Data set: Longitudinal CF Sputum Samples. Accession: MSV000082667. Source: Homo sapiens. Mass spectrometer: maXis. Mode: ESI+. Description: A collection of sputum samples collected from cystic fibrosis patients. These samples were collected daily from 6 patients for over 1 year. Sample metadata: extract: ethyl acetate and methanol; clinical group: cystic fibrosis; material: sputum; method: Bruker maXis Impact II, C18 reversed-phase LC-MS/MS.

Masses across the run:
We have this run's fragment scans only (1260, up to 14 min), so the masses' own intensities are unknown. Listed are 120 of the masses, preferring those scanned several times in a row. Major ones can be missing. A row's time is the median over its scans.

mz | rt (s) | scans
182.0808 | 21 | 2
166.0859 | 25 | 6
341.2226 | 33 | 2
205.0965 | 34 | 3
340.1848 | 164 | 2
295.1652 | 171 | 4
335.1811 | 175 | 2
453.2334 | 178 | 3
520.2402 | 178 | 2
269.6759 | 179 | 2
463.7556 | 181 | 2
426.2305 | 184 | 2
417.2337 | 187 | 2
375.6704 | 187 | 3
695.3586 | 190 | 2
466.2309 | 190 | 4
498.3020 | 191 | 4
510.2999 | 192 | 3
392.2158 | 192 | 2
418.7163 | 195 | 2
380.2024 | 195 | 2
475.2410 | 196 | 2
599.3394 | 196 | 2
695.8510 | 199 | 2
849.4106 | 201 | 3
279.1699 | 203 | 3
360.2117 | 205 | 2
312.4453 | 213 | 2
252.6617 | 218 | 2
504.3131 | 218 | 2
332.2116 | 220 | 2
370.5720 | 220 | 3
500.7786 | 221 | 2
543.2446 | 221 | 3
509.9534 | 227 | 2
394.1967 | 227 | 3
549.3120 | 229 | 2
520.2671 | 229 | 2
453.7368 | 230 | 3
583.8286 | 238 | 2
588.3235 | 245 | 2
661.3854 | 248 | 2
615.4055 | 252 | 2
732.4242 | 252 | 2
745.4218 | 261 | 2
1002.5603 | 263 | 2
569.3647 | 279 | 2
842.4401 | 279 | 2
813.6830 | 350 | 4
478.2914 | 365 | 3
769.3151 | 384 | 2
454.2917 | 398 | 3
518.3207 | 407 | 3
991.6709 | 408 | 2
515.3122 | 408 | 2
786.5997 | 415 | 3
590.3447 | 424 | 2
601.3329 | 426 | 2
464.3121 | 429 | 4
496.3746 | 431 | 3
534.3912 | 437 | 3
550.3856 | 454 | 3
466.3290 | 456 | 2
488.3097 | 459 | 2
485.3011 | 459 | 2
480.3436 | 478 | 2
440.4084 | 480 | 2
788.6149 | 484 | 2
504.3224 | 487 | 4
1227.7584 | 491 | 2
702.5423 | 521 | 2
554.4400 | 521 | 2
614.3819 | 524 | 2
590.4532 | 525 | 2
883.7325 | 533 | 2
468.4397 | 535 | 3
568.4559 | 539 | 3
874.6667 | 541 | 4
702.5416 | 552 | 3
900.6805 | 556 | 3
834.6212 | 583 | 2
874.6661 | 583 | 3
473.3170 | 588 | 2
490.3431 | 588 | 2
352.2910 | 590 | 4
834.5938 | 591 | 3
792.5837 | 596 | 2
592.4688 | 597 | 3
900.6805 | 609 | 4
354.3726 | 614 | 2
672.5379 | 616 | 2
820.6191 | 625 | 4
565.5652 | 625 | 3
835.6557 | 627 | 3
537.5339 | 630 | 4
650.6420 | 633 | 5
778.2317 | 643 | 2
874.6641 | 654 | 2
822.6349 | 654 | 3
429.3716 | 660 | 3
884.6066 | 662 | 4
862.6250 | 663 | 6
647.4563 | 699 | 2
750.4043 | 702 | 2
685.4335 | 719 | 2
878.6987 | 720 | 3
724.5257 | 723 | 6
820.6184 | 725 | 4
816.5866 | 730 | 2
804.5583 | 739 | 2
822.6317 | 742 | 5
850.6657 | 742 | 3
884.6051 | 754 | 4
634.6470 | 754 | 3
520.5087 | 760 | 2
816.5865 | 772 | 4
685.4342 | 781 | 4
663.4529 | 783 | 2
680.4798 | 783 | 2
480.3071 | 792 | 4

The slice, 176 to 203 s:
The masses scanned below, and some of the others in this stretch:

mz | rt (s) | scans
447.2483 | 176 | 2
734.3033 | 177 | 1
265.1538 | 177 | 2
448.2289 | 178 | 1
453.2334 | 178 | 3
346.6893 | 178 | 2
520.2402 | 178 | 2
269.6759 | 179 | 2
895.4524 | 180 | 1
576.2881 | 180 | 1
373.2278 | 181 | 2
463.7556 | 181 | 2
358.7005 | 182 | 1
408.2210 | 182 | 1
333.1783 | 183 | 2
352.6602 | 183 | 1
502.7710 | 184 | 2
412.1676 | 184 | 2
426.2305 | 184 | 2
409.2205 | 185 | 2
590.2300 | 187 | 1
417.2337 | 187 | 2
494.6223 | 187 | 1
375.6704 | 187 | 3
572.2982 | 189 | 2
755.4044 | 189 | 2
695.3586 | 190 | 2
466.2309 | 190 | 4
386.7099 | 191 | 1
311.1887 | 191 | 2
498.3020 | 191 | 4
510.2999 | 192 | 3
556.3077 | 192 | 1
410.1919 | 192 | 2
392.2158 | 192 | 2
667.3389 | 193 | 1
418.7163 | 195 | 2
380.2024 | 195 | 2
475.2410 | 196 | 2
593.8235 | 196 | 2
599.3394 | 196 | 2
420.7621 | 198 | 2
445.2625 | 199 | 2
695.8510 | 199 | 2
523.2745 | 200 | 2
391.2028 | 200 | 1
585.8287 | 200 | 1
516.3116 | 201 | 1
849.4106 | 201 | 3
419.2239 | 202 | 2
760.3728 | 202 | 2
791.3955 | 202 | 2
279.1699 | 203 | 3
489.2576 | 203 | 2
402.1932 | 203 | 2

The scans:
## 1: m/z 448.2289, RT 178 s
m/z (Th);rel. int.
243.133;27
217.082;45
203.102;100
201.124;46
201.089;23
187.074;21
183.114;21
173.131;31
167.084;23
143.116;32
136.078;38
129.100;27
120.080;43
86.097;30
By mass alone: 120.080 C8H10N+. Commonly read as 120.080 (phenylalanine immonium), though other structures fit. No confident formula. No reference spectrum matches.

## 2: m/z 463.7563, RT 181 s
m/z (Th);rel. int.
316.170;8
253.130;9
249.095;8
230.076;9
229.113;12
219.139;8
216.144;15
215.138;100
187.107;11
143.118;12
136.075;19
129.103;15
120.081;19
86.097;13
By mass alone: 143.118 C7H15N2O+, 136.075 C8H10NO+, 120.081 C8H10N+. Commonly read as 136.075 (tyrosine immonium), 120.081 (phenylalanine immonium), though other structures fit. No confident formula. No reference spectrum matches.

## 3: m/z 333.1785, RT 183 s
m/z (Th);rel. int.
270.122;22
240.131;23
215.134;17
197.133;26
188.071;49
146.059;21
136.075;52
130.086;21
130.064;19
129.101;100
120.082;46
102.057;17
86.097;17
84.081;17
Best ion formula, uncertain: C16H26N2NaO4+. A better scan would help confirm this. Estimated probability 0.67.
Peak assignments:
- 197.133: C15H17+
- 146.059: C9H8NO+
- 136.075: C8H10NO+
- 130.086: C6H12NO2+
- 129.101: C6H13N2O+
- 84.081: C5H10N+

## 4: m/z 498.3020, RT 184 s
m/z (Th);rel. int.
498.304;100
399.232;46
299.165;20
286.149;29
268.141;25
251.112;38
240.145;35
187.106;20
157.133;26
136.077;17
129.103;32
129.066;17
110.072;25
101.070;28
C22H40N7O6+; most likely C22H39N7O6 as [M+H]+. No structure assigned. A better scan would help confirm this. Estimated probability 0.89.
Candidates for C22H39N7O6 [M+H]+, with the chance of each:
- CC(C)CC(NC(=O)C(CCCNC(=N)N)NC(=O)C1CCC(=O)N1)C(=O)NC(C(=O)O)C(C)C (in silico) 0.10
- CCC(C)C(NC(=O)C(CCCNC(=N)N)NC(=O)C1CCC(=O)N1)C(=O)NC(C(=O)O)C(C)C (in silico) 0.04
- none of these 0.86
Peak assignments:
- 498.304: C22H40N7O6+ (precursor)
- 286.149: C11H20N5O4+
- 251.112: C9H13N7O2+•
- 240.145: C10H18N5O2+
- 157.133: C8H17N2O+
- 129.066: C5H9N2O2+
- 101.070: C4H9N2O+

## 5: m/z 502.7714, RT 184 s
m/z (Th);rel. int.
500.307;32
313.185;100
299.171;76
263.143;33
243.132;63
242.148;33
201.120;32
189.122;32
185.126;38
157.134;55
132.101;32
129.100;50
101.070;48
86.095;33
By mass alone: 101.070 C4H9N2O+. No confident formula. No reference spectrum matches.

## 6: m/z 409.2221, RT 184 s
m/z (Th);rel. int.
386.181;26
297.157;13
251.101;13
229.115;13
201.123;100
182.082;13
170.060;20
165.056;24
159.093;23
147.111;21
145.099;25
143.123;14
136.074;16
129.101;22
No confident formula. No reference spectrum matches.

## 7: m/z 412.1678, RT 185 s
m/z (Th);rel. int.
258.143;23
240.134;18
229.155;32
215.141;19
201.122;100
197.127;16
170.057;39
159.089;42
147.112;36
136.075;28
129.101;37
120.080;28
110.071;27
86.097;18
By mass alone: 147.112 C6H15N2O2+, 136.075 C8H10NO+, 120.080 C8H10N+, 86.097 C5H12N+. Commonly read as 136.075 (tyrosine immonium), 120.080 (phenylalanine immonium), 86.097 (leucine or isoleucine immonium), though other structures fit. No confident formula. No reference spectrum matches.

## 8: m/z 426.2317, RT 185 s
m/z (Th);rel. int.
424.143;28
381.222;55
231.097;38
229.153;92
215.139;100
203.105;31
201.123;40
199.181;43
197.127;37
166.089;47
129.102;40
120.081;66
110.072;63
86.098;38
By mass alone: 129.102 C6H13N2O+, 120.081 C8H10N+. Commonly read as 120.081 (phenylalanine immonium), though other structures fit. No confident formula. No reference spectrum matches.

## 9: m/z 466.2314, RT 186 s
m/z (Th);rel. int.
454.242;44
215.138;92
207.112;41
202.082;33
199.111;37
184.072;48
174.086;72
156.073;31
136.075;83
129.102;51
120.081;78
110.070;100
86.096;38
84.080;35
By mass alone: 136.075 C8H10NO+, 129.102 C6H13N2O+, 86.096 C5H12N+. Commonly read as 136.075 (tyrosine immonium), though other structures fit. No confident formula. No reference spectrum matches.

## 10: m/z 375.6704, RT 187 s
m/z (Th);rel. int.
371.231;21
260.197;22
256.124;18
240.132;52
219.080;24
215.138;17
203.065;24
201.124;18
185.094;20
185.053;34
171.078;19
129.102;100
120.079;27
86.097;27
By mass alone: 86.097 C5H12N+. Commonly read as 86.097 (leucine or isoleucine immonium), though other structures fit. No confident formula. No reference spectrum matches.

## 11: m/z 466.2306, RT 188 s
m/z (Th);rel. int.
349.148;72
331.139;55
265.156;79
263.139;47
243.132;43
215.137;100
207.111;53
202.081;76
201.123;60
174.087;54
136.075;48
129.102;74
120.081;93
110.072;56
By mass alone: 129.102 C6H13N2O+, 120.081 C8H10N+. Commonly read as 120.081 (phenylalanine immonium), though other structures fit. No confident formula. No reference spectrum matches.

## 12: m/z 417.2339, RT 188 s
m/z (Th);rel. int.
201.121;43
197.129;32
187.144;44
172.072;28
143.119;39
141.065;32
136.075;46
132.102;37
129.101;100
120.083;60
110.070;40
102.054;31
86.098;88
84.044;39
By mass alone: 141.065 C6H9N2O2+, 136.075 C8H10NO+, 102.054 C4H8NO2+, 84.044 C4H6NO+. Commonly read as 136.075 (tyrosine immonium), 84.044 (glutamate or glutamine fragment), though other structures fit. No confident formula. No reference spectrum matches.

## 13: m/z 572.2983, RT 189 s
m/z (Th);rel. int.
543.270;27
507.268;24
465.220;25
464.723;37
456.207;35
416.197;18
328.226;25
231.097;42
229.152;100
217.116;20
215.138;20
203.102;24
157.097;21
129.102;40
By mass alone: 157.097 C7H13N2O2+, 129.102 C6H13N2O+. No confident formula. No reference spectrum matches.

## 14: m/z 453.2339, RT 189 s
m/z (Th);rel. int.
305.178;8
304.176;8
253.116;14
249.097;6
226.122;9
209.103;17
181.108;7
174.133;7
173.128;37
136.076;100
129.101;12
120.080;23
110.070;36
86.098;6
Tentatively CC(C)CC(NC(=O)C(N)CO)C(=O)NC(Cc1ccc(O)cc1)C(=O)NC(C)C(=O)O or a related isomer (C21H32N4O7, [M+H]+). Estimated probability 0.52. Class: Polypeptides.
Candidates for C21H32N4O7 [M+H]+, with the chance of each:
- CC(C)CC(NC(=O)C(N)CO)C(=O)NC(Cc1ccc(O)cc1)C(=O)NC(C)C(=O)O 0.15
- CCC(C)C(NC(=O)C(N)CO)C(=O)NC(Cc1ccc(O)cc1)C(=O)NC(C)C(=O)O (in silico) 0.04
- none of these 0.81
Peak assignments:
- 249.097: C11H13N4O3+
- 226.122: C15H16NO+
- 209.103: C9H13N4O2+
- 181.108: C8H13N4O+
- 173.128: C8H17N2O2+
- 136.076: C8H10NO+
- 120.080: C8H10N+
- 110.070: C5H8N3+

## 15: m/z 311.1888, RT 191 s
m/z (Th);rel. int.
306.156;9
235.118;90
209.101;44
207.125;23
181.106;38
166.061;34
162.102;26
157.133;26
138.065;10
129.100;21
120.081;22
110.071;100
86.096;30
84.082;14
By mass alone: 162.102 C9H12N3+, 157.133 C8H17N2O+, 120.081 C8H10N+, 86.096 C5H12N+. Commonly read as 120.081 (phenylalanine immonium), 86.096 (leucine or isoleucine immonium), though other structures fit. No confident formula. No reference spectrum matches.

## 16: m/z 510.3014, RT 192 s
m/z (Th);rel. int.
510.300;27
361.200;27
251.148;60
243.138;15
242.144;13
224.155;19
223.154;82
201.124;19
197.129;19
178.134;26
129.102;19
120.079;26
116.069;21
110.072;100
C23H40N7O6+; most likely C23H39N7O6 as [M+H]+. No structure assigned. Estimated probability 0.84.
Peak assignments:
- 510.300: C23H40N7O6+ (precursor)
- 251.148: C11H23O6+
- 243.138: C16H19O2+
- 242.144: C6H20N5O5+
- 224.155: C17H20+•
- 223.154: C11H19N4O+
- 201.124: C9H17N2O3+
- 197.129: C10H17N2O2+
- 178.134: C10H16N3+
- 129.102: C6H13N2O+
- 110.072: C5H8N3+

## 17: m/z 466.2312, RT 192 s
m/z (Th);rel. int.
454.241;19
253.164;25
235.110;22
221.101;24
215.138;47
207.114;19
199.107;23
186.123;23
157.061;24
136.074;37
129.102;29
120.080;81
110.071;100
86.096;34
By mass alone: 129.102 C6H13N2O+, 110.071 C5H8N3+, 86.096 C5H12N+. Commonly read as 110.071 (histidine immonium), 86.096 (leucine or isoleucine immonium), though other structures fit. No confident formula. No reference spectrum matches.

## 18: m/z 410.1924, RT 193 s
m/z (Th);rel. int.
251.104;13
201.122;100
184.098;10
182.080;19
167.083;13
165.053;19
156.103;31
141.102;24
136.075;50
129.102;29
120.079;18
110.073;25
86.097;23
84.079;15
Tentatively Leu-Asp-Tyr, CC(C)CC(N)C(=O)NC(CC(=O)O)C(=O)NC(Cc1ccc(O)cc1)C(=O)O or a related isomer (C19H27N3O7, [M+H]+). Estimated probability 0.51. Class: Polypeptides.
Peak assignments:
- 201.122: C9H17N2O3+
- 182.080: C9H12NO3+
- 141.102: C7H13N2O+
- 136.075: C8H10NO+
- 129.102: C6H13N2O+
- 86.097: C5H12N+

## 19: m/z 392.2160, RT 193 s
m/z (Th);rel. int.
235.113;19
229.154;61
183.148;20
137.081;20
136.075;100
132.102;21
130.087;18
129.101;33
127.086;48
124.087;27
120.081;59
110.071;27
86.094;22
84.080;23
C20H30N3O5+; most likely C20H29N3O5 as [M+H]+. No structure assigned. A better scan would help confirm this. Estimated probability 0.76.
Candidates for C20H29N3O5 [M+H]+, with the chance of each:
- Tyr-Pro-Ile, CCC(C)C(NC(=O)C1CCCN1C(=O)C(N)Cc1ccc(O)cc1)C(=O)O 0.15
- Tyr-Pro-Leu, CC(C)CC(NC(=O)C1CCCN1C(=O)C(N)Cc1ccc(O)cc1)C(=O)O 0.08
- none of these 0.77
Peak assignments:
- 229.154: C11H21N2O3+
- 183.148: C10H19N2O+
- 136.075: C8H10NO+
- 132.102: C6H14NO2+
- 130.087: C6H12NO2+
- 129.101: C6H13N2O+
- 127.086: C6H11N2O+
- 124.087: C6H10N3+
- 120.081: C8H10N+
- 110.071: C5H8N3+
- 84.080: C5H10N+

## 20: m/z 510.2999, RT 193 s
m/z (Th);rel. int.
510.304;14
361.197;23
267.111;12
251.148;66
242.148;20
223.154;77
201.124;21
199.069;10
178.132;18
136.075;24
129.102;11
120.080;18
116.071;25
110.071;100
C23H40N7O6+; most likely C23H39N7O6 as [M+H]+. No structure assigned. Estimated probability 0.84.
Peak assignments:
- 510.304: C23H40N7O6+ (precursor)
- 361.197: C17H25N6O3+
- 267.111: C16H15N2O2+
- 251.148: C11H23O6+
- 242.148: C11H20N3O3+
- 223.154: C11H19N4O+
- 199.069: C6H9N5O3+•
- 178.132: C10H16N3+
- 136.075: C8H10NO+
- 129.102: C6H13N2O+
- 120.080: C8H10N+
- 116.071: C5H10NO2+
- 110.071: C5H8N3+

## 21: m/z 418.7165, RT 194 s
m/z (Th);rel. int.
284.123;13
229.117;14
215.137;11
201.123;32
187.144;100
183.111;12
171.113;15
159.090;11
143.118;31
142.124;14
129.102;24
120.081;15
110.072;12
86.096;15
By mass alone: 143.118 C7H15N2O+, 129.102 C6H13N2O+, 86.096 C5H12N+. No confident formula. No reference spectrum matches.

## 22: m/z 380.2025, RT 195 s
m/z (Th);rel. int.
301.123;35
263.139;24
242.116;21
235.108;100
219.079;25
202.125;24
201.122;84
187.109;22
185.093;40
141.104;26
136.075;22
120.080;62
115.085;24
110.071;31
By mass alone: 120.080 C8H10N+, 110.071 C5H8N3+. Commonly read as 120.080 (phenylalanine immonium), 110.071 (histidine immonium), though other structures fit. No confident formula. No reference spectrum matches.

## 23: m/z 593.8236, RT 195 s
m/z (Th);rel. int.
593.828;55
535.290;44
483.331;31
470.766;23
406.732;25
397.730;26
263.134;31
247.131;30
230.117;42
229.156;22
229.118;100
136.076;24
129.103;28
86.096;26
By mass alone: 136.076 C8H10NO+, 86.096 C5H12N+. Commonly read as 136.076 (tyrosine immonium), 86.096 (leucine or isoleucine immonium), though other structures fit. No confident formula. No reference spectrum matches.

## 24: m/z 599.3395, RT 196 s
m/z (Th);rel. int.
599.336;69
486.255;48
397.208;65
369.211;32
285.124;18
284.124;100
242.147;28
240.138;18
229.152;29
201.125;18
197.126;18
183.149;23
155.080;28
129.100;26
C27H47N6O9+; most likely C27H46N6O9 as [M+H]+. No structure assigned. Estimated probability 0.77.
Peak assignments:
- 599.336: C27H47N6O9+ (precursor)
- 486.255: C21H36N5O8+
- 285.124: C19H15N3+•
- 284.124: C12H18N3O5+
- 242.147: C9H18N6O2+•
- 240.138: C16H18NO+
- 201.125: C12H15N3+•
- 197.126: C8H15N5O+•
- 183.149: C10H19N2O+
- 155.080: C7H11N2O2+

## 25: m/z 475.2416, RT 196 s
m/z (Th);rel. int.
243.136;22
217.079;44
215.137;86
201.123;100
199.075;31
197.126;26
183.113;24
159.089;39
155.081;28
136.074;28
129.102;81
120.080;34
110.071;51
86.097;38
By mass alone: 155.081 C7H11N2O2+, 129.102 C6H13N2O+, 120.080 C8H10N+, 110.071 C5H8N3+, 86.097 C5H12N+. Commonly read as 120.080 (phenylalanine immonium), 110.071 (histidine immonium), 86.097 (leucine or isoleucine immonium), though other structures fit. No confident formula. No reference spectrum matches.

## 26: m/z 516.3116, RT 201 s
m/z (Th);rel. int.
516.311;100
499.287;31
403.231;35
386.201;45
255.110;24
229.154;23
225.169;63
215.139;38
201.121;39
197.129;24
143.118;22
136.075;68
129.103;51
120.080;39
Best ion formula, uncertain: C22H42N7O7+. Another ion of the same compound would help confirm this. Estimated probability 0.56.
Peak assignments:
- 516.311: C22H42N7O7+ (precursor)
- 499.287: C22H39N6O7+ loss of NH3
- 386.201: C16H28N5O6+
- 229.154: C11H21N2O3+
- 225.169: C9H19N7+•
- 215.139: C10H19N2O3+
- 197.129: C10H17N2O2+
- 143.118: C7H15N2O+
- 136.075: C8H10NO+
- 129.103: C6H13N2O+
- 120.080: C8H10N+

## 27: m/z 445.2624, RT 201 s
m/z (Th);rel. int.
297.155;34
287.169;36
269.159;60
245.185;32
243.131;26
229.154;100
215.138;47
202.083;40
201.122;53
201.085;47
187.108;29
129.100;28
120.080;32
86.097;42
Best ion formula, uncertain: C20H37N4O7+. A better scan would help confirm this. Estimated probability 0.68.
Peak assignments:
- 297.155: C13H21N4O4+
- 245.185: C12H25N2O3+
- 229.154: C11H21N2O3+
- 215.138: C10H19N2O3+
- 201.122: C9H17N2O3+
- 120.080: C8H10N+
- 86.097: C5H12N+

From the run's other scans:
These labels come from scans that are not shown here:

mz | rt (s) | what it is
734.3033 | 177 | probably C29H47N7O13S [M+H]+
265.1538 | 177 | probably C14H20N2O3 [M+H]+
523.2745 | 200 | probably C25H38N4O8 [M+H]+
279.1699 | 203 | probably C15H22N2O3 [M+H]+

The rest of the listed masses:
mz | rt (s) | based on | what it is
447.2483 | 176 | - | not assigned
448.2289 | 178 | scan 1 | not assigned
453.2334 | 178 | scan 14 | tentatively CC(C)CC(NC(=O)C(N)CO)C(=O)NC(Cc1ccc(O)cc1)C(=O)NC(C)C(=O)O or an isomer, C21H32N4O7 [M+H]+
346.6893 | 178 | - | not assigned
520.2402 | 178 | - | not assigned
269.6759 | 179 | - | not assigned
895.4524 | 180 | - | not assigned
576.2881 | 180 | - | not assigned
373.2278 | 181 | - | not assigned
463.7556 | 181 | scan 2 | not assigned
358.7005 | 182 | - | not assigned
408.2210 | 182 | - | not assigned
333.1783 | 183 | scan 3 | tentatively C16H26N2NaO4+
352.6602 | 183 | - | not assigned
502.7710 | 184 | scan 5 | not assigned
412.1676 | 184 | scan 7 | not assigned
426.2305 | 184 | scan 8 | not assigned
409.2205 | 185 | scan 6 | not assigned
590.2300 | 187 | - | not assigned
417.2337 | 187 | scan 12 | not assigned
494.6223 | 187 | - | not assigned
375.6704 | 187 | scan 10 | not assigned
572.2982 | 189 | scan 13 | not assigned
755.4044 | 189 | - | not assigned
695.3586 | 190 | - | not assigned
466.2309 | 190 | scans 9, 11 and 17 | not assigned
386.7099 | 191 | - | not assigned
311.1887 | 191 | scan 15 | not assigned
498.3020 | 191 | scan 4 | probably C22H39N7O6 [M+H]+
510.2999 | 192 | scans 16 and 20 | probably C23H39N7O6 [M+H]+
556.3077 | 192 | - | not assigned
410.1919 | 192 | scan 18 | tentatively Leu-Asp-Tyr or an isomer, C19H27N3O7 [M+H]+
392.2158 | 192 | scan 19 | probably C20H29N3O5 [M+H]+
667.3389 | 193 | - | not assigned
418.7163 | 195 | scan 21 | not assigned
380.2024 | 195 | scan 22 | not assigned
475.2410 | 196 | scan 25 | not assigned
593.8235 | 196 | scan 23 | not assigned
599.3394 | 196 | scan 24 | probably C27H46N6O9 [M+H]+
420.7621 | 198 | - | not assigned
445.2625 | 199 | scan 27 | tentatively C20H37N4O7+
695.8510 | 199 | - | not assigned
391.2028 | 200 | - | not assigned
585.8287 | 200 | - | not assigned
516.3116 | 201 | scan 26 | tentatively C22H42N7O7+
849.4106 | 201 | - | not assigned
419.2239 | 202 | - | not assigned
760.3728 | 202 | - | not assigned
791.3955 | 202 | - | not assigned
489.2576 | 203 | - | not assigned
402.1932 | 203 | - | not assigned